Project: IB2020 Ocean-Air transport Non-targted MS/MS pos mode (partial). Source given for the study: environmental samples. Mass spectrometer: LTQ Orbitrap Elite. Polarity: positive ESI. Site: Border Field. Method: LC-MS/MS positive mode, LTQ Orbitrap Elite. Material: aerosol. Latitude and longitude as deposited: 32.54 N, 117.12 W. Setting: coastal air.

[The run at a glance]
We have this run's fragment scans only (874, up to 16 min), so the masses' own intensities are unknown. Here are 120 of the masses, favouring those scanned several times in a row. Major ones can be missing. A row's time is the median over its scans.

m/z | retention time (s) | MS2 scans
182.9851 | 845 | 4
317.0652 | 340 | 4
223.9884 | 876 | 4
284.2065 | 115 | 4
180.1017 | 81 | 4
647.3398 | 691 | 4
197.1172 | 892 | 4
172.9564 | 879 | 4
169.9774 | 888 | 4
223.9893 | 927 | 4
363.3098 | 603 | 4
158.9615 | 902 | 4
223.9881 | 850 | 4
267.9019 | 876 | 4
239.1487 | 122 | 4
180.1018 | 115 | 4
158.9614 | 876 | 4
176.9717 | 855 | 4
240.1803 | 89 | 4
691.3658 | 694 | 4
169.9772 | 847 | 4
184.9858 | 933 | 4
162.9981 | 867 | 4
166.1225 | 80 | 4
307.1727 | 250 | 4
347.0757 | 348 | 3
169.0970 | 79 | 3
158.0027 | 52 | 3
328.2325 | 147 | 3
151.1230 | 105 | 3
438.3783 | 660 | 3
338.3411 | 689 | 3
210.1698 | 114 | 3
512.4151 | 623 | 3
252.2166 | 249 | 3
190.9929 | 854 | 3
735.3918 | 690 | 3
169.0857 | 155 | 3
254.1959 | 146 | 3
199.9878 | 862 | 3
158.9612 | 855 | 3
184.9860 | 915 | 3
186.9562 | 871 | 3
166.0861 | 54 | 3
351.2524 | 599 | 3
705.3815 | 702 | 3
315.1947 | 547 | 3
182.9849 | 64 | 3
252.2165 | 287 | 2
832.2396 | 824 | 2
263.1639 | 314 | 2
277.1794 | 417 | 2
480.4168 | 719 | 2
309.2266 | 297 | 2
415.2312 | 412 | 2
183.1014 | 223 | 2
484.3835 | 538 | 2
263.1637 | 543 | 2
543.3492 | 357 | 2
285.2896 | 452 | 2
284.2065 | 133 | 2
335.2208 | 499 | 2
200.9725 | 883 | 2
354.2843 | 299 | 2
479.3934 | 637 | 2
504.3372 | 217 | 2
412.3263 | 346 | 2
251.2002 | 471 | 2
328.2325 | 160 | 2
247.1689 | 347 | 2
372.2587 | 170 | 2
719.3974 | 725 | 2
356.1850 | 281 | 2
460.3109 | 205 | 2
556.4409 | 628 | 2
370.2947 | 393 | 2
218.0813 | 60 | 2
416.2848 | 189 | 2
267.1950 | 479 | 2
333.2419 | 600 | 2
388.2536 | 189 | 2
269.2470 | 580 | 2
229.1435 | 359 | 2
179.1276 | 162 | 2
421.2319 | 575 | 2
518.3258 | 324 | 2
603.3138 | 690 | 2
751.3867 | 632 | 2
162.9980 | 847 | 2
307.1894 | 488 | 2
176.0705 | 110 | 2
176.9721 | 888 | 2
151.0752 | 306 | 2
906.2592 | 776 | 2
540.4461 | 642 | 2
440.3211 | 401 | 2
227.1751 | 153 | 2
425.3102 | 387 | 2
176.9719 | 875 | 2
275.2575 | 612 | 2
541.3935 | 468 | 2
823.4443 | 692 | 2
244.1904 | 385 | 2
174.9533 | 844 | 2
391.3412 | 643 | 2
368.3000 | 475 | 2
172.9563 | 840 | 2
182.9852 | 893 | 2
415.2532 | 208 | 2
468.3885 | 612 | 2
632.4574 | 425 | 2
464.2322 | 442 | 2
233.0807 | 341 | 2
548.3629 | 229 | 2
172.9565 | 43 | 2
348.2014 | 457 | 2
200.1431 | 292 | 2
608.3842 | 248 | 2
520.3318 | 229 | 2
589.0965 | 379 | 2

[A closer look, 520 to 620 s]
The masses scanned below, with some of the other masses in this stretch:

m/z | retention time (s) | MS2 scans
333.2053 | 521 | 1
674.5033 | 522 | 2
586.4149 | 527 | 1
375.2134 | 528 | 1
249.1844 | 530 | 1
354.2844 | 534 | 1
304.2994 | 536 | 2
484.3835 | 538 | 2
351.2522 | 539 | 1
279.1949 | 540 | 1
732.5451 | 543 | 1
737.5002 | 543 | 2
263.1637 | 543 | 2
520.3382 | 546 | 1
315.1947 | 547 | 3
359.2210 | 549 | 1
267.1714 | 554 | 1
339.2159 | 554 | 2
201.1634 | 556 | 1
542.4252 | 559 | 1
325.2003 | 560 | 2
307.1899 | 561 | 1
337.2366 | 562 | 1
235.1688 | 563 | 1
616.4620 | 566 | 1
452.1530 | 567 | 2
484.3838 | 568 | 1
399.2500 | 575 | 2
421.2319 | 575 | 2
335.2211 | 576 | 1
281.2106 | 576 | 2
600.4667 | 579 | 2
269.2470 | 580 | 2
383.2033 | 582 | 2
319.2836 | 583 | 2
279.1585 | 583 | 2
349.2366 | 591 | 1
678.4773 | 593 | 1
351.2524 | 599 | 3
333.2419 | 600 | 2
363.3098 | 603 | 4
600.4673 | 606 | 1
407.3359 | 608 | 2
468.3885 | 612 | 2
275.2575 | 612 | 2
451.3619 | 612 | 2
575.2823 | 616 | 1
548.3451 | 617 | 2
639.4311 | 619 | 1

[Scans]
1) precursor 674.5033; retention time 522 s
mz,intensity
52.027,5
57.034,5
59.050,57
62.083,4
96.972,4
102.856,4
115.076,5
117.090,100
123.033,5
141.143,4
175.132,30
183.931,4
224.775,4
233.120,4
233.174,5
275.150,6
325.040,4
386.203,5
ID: PPG (11), CC(O)COC(C)COC(C)COC(C)COC(C)COC(C)COC(C)COC(C)COC(C)COC(C)COC(C)CO; C33H68O12, [M+NH4]+. No standard was run. (p = 0.90). Likely class: Organooxygen compounds.
Peak formulas, by exact mass:
233.174: C12H25O4+
175.132: C9H19O3+
117.090: C6H13O2+
115.076: C6H11O2+
59.050: C3H7O+
57.034: C3H5O+
Ranked candidates for C33H68O12 [M+NH4]+:
PPG (11), CC(O)COC(C)COC(C)COC(C)COC(C)COC(C)COC(C)COC(C)COC(C)COC(C)COC(C)CO: 90%
other: 10%

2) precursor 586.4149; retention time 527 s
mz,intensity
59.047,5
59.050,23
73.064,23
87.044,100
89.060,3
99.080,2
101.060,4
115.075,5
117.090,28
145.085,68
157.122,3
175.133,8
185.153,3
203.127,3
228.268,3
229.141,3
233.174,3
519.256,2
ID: C28H60NO11+; most likely C28H56O11 as [M+NH4]+. No structure assigned. (p = 0.91).
Peak formulas, by exact mass:
175.133: C9H19O3+
145.085: C7H13O3+
117.090: C6H13O2+
115.075: C6H11O2+
101.060: C5H9O2+
87.044: C4H7O2+
73.064: C4H9O+
59.050: C3H7O+

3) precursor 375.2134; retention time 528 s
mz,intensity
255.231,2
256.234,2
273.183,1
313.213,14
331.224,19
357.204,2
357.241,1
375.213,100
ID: C20H32NaO5+; most likely C20H32O5 as [M+Na]+. No structure assigned. (p = 0.95).
Peak formulas, by exact mass:
375.213: C20H32NaO5+ precursor
331.224: C19H32NaO3+ loss of CO2
313.213: C19H30NaO2+ loss of CH2O3
273.183: C16H26NaO2+
255.231: C16H31O2+
Ranked candidates for C20H32O5 [M+Na]+:
Neorustmicin D, CCC1OC(=O)C(C)C(O)C(=O)CC(C)=CC(C)C(O)C(C)=CC1C: 16%
Narbonolide, CCC1OC(=O)C(C)C(=O)C(C)C(O)C(C)CC(C)C(=O)C=CC1C: 8%
Neorustmicin C, CCC1OC(=O)C(C)C(O)C(C)=CC(=O)CC(C)C(O)C(C)=CC1C: 7%
other: 69%

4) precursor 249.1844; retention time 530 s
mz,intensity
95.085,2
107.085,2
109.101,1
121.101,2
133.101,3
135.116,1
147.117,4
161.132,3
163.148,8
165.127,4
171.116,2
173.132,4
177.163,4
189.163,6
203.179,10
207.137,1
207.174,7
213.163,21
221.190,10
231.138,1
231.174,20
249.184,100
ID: The ion is C16H25O2+. (p = 1.00).
Peak formulas, by exact mass:
249.184: C16H25O2+ precursor
231.174: C16H23O+ loss of H2O
221.190: C15H25O+ loss of CO
213.163: C16H21+ loss of 2 H2O
207.174: C14H23O+ loss of C2H2O
207.137: C13H19O2+ loss of C3H6
203.179: C15H23+ loss of CH2O2
189.163: C14H21+ loss of C2H4O2
177.163: C13H21+ loss of C3H4O2
173.132: C13H17+ loss of C3H8O2
171.116: C13H15+
165.127: C11H17O+ loss of C5H8O
163.148: C12H19+ loss of C4H6O2
161.132: C12H17+ loss of C4H8O2
147.117: C11H15+
135.116: C10H15+
133.101: C10H13+
121.101: C9H13+
109.101: C8H13+
107.085: C8H11+
95.085: C7H11+

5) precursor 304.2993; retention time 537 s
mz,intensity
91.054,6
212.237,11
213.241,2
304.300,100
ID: Benzododecinium, CCCCCCCCCCCC[N+](C)(C)Cc1ccccc1 or a close isomer (C21H38N, [M]+). (p = 0.97). Likely class: Benzene and substituted derivatives.
Peak formulas, by exact mass:
304.300: C21H38N+ precursor
212.237: C14H30N+ loss of C7H8
91.054: C7H7+

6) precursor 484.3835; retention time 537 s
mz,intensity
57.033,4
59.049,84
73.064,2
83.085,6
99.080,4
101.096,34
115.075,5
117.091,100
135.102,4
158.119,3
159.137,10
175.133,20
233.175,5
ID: C24H54NO8+; most likely C24H50O8 as [M+NH4]+. No structure assigned. (p = 0.96). Likely class: Organooxygen compounds.
Peak formulas, by exact mass:
175.133: C9H19O3+
159.137: C9H19O2+
117.091: C6H13O2+
115.075: C6H11O2+
101.096: C6H13O+
83.085: C6H11+
59.049: C3H7O+
Ranked candidates for C24H50O8 [M+NH4]+:
CCCOC(C)COC(C)COC(C)COC(C)COC(C)COC(C)COC(C)CO: 33%
CC(O)COC(C)COC(C)COC(C)COC(C)COC(C)COC(C)COC(C)C (in silico): 13%
other: 54%

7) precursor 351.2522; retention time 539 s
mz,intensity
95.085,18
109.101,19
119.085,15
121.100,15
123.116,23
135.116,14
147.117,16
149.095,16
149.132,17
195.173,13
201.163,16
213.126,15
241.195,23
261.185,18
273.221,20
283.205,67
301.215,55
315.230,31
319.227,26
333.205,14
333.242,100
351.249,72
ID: C21H35O4+; most likely C21H34O4 as [M+H]+. No structure assigned. (p = 0.90). Likely class: Prenol lipids.
Peak formulas, by exact mass:
351.249: C21H35O4+ precursor
333.242: C21H33O3+ loss of H2O
301.215: C20H29O2+
283.205: C20H27O+
273.221: C19H29O+ loss of C2H6O3
261.185: C17H25O2+ loss of C4H10O2
241.195: C18H25+
201.163: C15H21+
195.173: C13H23O+
149.132: C11H17+
149.095: C10H13O+
147.117: C11H15+
135.116: C10H15+
123.116: C9H15+
121.100: C9H13+
119.085: C9H11+
109.101: C8H13+
95.085: C7H11+

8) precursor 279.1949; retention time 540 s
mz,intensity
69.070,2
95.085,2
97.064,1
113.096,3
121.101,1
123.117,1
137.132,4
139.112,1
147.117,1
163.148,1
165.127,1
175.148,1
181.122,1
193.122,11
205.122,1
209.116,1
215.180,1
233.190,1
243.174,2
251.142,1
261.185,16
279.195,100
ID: The ion is C17H27O3+. (p = 0.99).
Peak formulas, by exact mass:
279.195: C17H27O3+ precursor
261.185: C17H25O2+ loss of H2O
243.174: C17H23O+ loss of 2 H2O
233.190: C16H25O+ loss of CH2O2
215.180: C16H23+ loss of CH2O2 + H2O
209.116: C12H17O3+ loss of C5H10
205.122: C13H17O2+ loss of C4H10O
193.122: C12H17O2+ loss of C5H10O
181.122: C11H17O2+ loss of C6H10O
175.148: C13H19+
165.127: C11H17O+
163.148: C12H19+
147.117: C11H15+
139.112: C9H15O+
137.132: C10H17+
123.117: C9H15+
121.101: C9H13+
113.096: C7H13O+
97.064: C6H9O+
95.085: C7H11+
69.070: C5H9+

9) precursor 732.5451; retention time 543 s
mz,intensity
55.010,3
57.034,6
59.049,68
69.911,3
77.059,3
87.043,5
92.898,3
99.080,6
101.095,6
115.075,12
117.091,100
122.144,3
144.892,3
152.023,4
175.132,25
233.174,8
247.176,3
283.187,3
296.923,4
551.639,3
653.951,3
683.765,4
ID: PPG (12), CC(O)COC(C)COC(C)COC(C)COC(C)COC(C)COC(C)COC(C)COC(C)COC(C)COC(C)COC(C)CO; C36H74O13, [M+NH4]+. No standard was run. (p = 0.92). Likely class: Organooxygen compounds.
Peak formulas, by exact mass:
233.174: C12H25O4+
175.132: C9H19O3+
117.091: C6H13O2+
115.075: C6H11O2+
101.095: C6H13O+
99.080: C6H11O+
87.043: C4H7O2+
59.049: C3H7O+
57.034: C3H5O+
Ranked candidates for C36H74O13 [M+NH4]+:
PPG (12), CC(O)COC(C)COC(C)COC(C)COC(C)COC(C)COC(C)COC(C)COC(C)COC(C)COC(C)COC(C)CO: 92%
other: 8%

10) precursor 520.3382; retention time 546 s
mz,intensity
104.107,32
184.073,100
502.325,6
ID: C26H51NO7P+; most likely C26H50NO7P as [M+H]+. No structure assigned. (p = 0.97). Likely class: Glycerophospholipids.
Peak formulas, by exact mass:
184.073: C5H15NO4P+
104.107: C5H14NO+

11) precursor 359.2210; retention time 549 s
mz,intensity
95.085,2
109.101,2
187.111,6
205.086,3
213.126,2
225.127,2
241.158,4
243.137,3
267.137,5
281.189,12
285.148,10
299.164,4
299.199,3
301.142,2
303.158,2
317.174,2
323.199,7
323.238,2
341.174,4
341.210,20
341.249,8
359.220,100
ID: The ion is C22H31O4+. (p = 0.99).
Peak formulas, by exact mass:
359.220: C22H31O4+ precursor
341.210: C22H29O3+ loss of H2O
323.199: C22H27O2+ loss of 2 H2O
317.174: C19H25O4+ loss of C3H6
303.158: C18H23O4+ loss of C4H8
301.142: C18H21O4+ loss of C4H10
299.199: C20H27O2+ loss of C2H4O2
299.164: C19H23O3+ loss of C3H8O
285.148: C18H21O3+ loss of C4H10O
281.189: C20H25O+ loss of C2H6O3
243.137: C16H19O2+
241.158: C17H21O+
225.127: C16H17O+
213.126: C15H17O+
205.086: C12H13O3+
187.111: C13H15O+
109.101: C8H13+
95.085: C7H11+

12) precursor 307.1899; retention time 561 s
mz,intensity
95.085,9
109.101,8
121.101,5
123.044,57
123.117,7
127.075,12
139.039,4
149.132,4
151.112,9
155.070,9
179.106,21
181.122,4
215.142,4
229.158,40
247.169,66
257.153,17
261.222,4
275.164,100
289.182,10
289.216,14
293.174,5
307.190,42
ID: The ion is C18H27O4+. (p = 0.99).
Peak formulas, by exact mass:
307.190: C18H27O4+ precursor
293.174: C17H25O4+ loss of CH2
275.164: C17H23O3+ loss of CH4O
257.153: C17H21O2+
247.169: C16H23O2+ loss of C2H4O2
229.158: C16H21O+ loss of C2H6O3
215.142: C15H19O+ loss of C3H8O3
181.122: C11H17O2+
179.106: C11H15O2+
155.070: C8H11O3+
151.112: C10H15O+
139.039: C7H7O3+
127.075: C7H11O2+
123.117: C9H15+
123.044: C7H7O2+
121.101: C9H13+
109.101: C8H13+
95.085: C7H11+

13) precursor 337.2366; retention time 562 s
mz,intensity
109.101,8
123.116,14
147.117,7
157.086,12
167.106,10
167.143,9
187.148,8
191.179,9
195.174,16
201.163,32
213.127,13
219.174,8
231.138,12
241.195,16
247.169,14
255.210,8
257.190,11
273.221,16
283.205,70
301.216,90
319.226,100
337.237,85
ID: The ion is C20H33O4+. (p = 1.00).
Peak formulas, by exact mass:
337.237: C20H33O4+ precursor
319.226: C20H31O3+ loss of H2O
301.216: C20H29O2+ loss of 2 H2O
283.205: C20H27O+ loss of 3 H2O
273.221: C19H29O+ loss of CH2O2 + H2O
257.190: C18H25O+
255.210: C19H27+
247.169: C16H23O2+ loss of C4H10O2
241.195: C18H25+
219.174: C15H23O+
201.163: C15H21+
195.174: C13H23O+
191.179: C14H23+
187.148: C14H19+
167.143: C11H19O+
167.106: C10H15O2+
157.086: C8H13O3+
147.117: C11H15+
123.116: C9H15+
109.101: C8H13+

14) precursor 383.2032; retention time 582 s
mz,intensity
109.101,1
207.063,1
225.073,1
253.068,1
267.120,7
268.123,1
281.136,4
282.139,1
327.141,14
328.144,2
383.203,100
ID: [M+Na]+ of C18H32O7, probably Tributyl citrate, CCCCOC(=O)CC(O)(CC(=O)OCCCC)C(=O)OCCCC. (p = 0.86). Likely class: Carboxylic acids and derivatives.
Peak formulas, by exact mass:
383.203: C18H32NaO7+ precursor
327.141: C14H24NaO7+ loss of C4H8
281.136: C13H22NaO5+
267.120: C12H20NaO5+
253.068: C10H14NaO6+
207.063: C9H12NaO4+
Ranked candidates for C18H32O7 [M+Na]+:
Tributyl citrate, CCCCOC(=O)CC(O)(CC(=O)OCCCC)C(=O)OCCCC: 86%
tris(2-methylpropyl) 2-hydroxypropane-1,2,3-tricarboxylate, CC(C)COC(=O)CC(O)(CC(=O)OCC(C)C)C(=O)OCC(C)C: 6%
other: 8%

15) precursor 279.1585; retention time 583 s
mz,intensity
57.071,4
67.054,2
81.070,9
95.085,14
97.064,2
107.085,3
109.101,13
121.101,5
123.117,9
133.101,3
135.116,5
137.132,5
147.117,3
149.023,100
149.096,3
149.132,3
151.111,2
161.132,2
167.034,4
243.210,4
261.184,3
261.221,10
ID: C16H23O4+; most likely C16H22O4 as [M+H]+. No structure assigned. (p = 0.95). Likely class: Benzene and substituted derivatives.
Peak formulas, by exact mass:
167.034: C8H7O4+
149.023: C8H5O3+
137.132: C10H17+
135.116: C10H15+
123.117: C9H15+
121.101: C9H13+
109.101: C8H13+
95.085: C7H11+
81.070: C6H9+
Ranked candidates for C16H22O4 [M+H]+:
Dibutyl phthalate, CCCCOC(=O)c1ccccc1C(=O)OCCCC: 20%
Diisobutyl phthalate, CC(C)COC(=O)c1ccccc1C(=O)OCC(C)C: 11%
MEHP, CCCCC(CC)COC(=O)c1ccccc1C(=O)O: 6%
Octyl hydrogen phthalate, CCCCCCCCOC(=O)c1ccccc1C(=O)O: 4%
other: 59%

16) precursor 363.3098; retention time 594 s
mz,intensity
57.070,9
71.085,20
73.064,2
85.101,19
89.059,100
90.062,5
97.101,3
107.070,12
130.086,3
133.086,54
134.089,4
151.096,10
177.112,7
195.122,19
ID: [M+H]+ of C20H42O5; a weak lead is 3,6,9,12-Tetraoxatetracosan-1-ol, CCCCCCCCCCCCOCCOCCOCCOCCO or something close to it. (p = 0.56). Likely class: Organooxygen compounds.
Peak formulas, by exact mass:
195.122: C8H19O5+
151.096: C6H15O4+
107.070: C4H11O3+
85.101: C6H13+
71.085: C5H11+
57.070: C4H9+

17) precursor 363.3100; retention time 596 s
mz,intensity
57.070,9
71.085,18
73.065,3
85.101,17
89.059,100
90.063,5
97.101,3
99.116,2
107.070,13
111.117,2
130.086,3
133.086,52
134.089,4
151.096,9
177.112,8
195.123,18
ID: [M+H]+ of C20H42O5; a weak lead is 3,6,9,12-Tetraoxatetracosan-1-ol, CCCCCCCCCCCCOCCOCCOCCOCCO or something close to it. (p = 0.56). Likely class: Organooxygen compounds.
Peak formulas, by exact mass:
195.123: C8H19O5+
151.096: C6H15O4+
107.070: C4H11O3+
85.101: C6H13+
71.085: C5H11+
57.070: C4H9+

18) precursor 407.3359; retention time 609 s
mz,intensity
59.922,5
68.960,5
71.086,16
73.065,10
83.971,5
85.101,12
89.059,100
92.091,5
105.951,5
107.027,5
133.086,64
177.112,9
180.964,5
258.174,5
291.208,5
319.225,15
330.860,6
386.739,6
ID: [M+H]+ of C22H46O6; probably Laureth-5, CCCCCCCCCCCCOCCOCCOCCOCCOCCO or a near isomer. (p = 0.90). Likely class: Organooxygen compounds.
Peak formulas, by exact mass:
85.101: C6H13+
73.065: C4H9O+
71.086: C5H11+
Ranked candidates for C22H46O6 [M+H]+:
Laureth-5, CCCCCCCCCCCCOCCOCCOCCOCCOCCO: 48%
other: 52%

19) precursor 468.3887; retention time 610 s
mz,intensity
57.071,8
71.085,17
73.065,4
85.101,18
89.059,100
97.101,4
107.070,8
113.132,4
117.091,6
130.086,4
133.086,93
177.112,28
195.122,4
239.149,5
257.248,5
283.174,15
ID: [M+NH4]+ of C24H50O7; a weak lead is Hexaethylene glycol monododecyl ether, CCCCCCCCCCCCOCCOCCOCCOCCOCCOCCO or something close to it. (p = 0.56). Likely class: Organooxygen compounds.
Peak formulas, by exact mass:
283.174: C12H27O7+
239.149: C10H23O6+
117.091: C6H13O2+
113.132: C8H17+
107.070: C4H11O3+
85.101: C6H13+
71.085: C5H11+
57.071: C4H9+

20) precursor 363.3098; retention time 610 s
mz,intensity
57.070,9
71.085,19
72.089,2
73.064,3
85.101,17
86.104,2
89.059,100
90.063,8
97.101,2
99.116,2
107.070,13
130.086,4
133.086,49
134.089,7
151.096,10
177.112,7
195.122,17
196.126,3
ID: [M+H]+ of C20H42O5; a weak lead is 3,6,9,12-Tetraoxatetracosan-1-ol, CCCCCCCCCCCCOCCOCCOCCOCCO or something close to it. (p = 0.55). Likely class: Organooxygen compounds.
Peak formulas, by exact mass:
195.122: C8H19O5+
151.096: C6H15O4+
107.070: C4H11O3+
85.101: C6H13+
71.085: C5H11+
57.070: C4H9+

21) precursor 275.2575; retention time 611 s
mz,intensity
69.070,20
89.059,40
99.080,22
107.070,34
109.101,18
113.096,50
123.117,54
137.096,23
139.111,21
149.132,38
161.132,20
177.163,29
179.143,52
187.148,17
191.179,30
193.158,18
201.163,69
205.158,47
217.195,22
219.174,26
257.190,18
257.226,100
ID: The ion is C16H35O3+. This scan alone may not settle the call.

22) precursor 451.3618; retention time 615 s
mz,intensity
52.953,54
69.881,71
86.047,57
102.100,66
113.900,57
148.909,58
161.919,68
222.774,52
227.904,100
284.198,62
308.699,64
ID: Tentative composition C24H51O7+. This scan alone may not settle the call.

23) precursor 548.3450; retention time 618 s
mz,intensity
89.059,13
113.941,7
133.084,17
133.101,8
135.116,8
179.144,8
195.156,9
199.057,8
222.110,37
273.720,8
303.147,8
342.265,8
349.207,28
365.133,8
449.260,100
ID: Low-mass fragments fit 133.101 C10H13+, 89.059 C4H9O2+.

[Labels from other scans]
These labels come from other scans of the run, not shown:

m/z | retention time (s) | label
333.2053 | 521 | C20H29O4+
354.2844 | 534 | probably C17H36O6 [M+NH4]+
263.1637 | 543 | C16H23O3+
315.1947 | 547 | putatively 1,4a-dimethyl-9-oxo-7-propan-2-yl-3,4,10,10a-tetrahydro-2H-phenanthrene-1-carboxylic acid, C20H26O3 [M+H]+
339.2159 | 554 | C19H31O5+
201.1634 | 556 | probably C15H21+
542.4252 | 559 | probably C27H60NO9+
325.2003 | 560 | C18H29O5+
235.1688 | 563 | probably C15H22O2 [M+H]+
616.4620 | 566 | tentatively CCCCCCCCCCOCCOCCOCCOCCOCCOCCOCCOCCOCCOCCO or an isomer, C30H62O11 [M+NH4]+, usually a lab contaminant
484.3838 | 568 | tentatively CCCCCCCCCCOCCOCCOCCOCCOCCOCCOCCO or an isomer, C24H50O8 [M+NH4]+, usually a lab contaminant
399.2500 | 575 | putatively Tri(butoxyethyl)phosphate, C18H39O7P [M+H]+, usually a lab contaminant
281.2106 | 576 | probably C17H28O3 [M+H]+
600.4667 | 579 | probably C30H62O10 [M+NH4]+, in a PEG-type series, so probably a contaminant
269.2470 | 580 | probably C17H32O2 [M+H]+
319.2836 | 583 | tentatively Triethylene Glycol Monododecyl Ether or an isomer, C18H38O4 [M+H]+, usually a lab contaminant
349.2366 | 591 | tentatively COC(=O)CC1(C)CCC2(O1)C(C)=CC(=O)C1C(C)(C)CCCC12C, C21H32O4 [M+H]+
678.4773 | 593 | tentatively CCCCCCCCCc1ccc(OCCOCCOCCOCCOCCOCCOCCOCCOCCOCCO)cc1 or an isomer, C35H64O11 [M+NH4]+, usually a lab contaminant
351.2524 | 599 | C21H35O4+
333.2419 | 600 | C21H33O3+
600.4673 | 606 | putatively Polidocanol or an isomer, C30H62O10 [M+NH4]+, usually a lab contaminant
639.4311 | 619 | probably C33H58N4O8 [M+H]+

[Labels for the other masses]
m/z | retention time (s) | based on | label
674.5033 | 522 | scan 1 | PPG (11), C33H68O12 [M+NH4]+, usually a lab contaminant
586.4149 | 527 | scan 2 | probably C28H56O11 [M+NH4]+
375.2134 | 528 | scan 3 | probably C20H32O5 [M+Na]+
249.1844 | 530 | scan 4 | C16H25O2+
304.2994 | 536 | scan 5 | Benzododecinium or an isomer, C21H38N [M]+, usually a lab contaminant
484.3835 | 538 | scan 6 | probably C24H50O8 [M+NH4]+
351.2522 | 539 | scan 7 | probably C21H34O4 [M+H]+
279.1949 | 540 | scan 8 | C17H27O3+
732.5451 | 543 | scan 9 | PPG (12), C36H74O13 [M+NH4]+, usually a lab contaminant
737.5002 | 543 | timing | probably [M+Na]+ of the molecule that gives 732.5451 (PPG (12)), usually a lab contaminant
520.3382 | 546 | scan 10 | probably C26H50NO7P [M+H]+
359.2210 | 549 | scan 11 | C22H31O4+
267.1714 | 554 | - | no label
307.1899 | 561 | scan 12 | C18H27O4+
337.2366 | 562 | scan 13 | C20H33O4+
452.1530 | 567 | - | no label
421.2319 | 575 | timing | probably [M+Na]+ of the molecule that gives 399.2500 (putatively Tri(butoxyethyl)phosphate), usually a lab contaminant
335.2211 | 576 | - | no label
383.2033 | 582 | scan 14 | likely Tributyl citrate, C18H32O7 [M+Na]+, usually a lab contaminant
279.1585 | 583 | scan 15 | probably C16H22O4 [M+H]+
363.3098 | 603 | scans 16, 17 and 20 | tentatively 3,6,9,12-Tetraoxatetracosan-1-ol or an isomer, C20H42O5 [M+H]+, usually a lab contaminant
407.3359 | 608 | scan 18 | likely Laureth-5 or an isomer, C22H46O6 [M+H]+, usually a lab contaminant
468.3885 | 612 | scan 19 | tentatively Hexaethylene glycol monododecyl ether or an isomer, C24H50O7 [M+NH4]+, usually a lab contaminant
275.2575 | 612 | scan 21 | probably C16H35O3+, in a PEG-type series, so probably a contaminant
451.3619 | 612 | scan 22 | tentatively C24H51O7+, in a PEG-type series, so probably a contaminant
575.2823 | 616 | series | likely a PEG-type polymer or detergent, one of a series with steps of C2H4O
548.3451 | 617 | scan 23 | no label

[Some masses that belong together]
- At 543 s, 2 masses probably come from one molecule, PPG (12) (C36H74O13), usually a lab contaminant: 732.5451 [M+NH4]+ and 737.5002 [M+Na]+.
- At 575 s, 2 masses probably come from one molecule, putatively Tri(butoxyethyl)phosphate (C18H39O7P), usually a lab contaminant: 399.2500 [M+H]+ and 421.2319 [M+Na]+.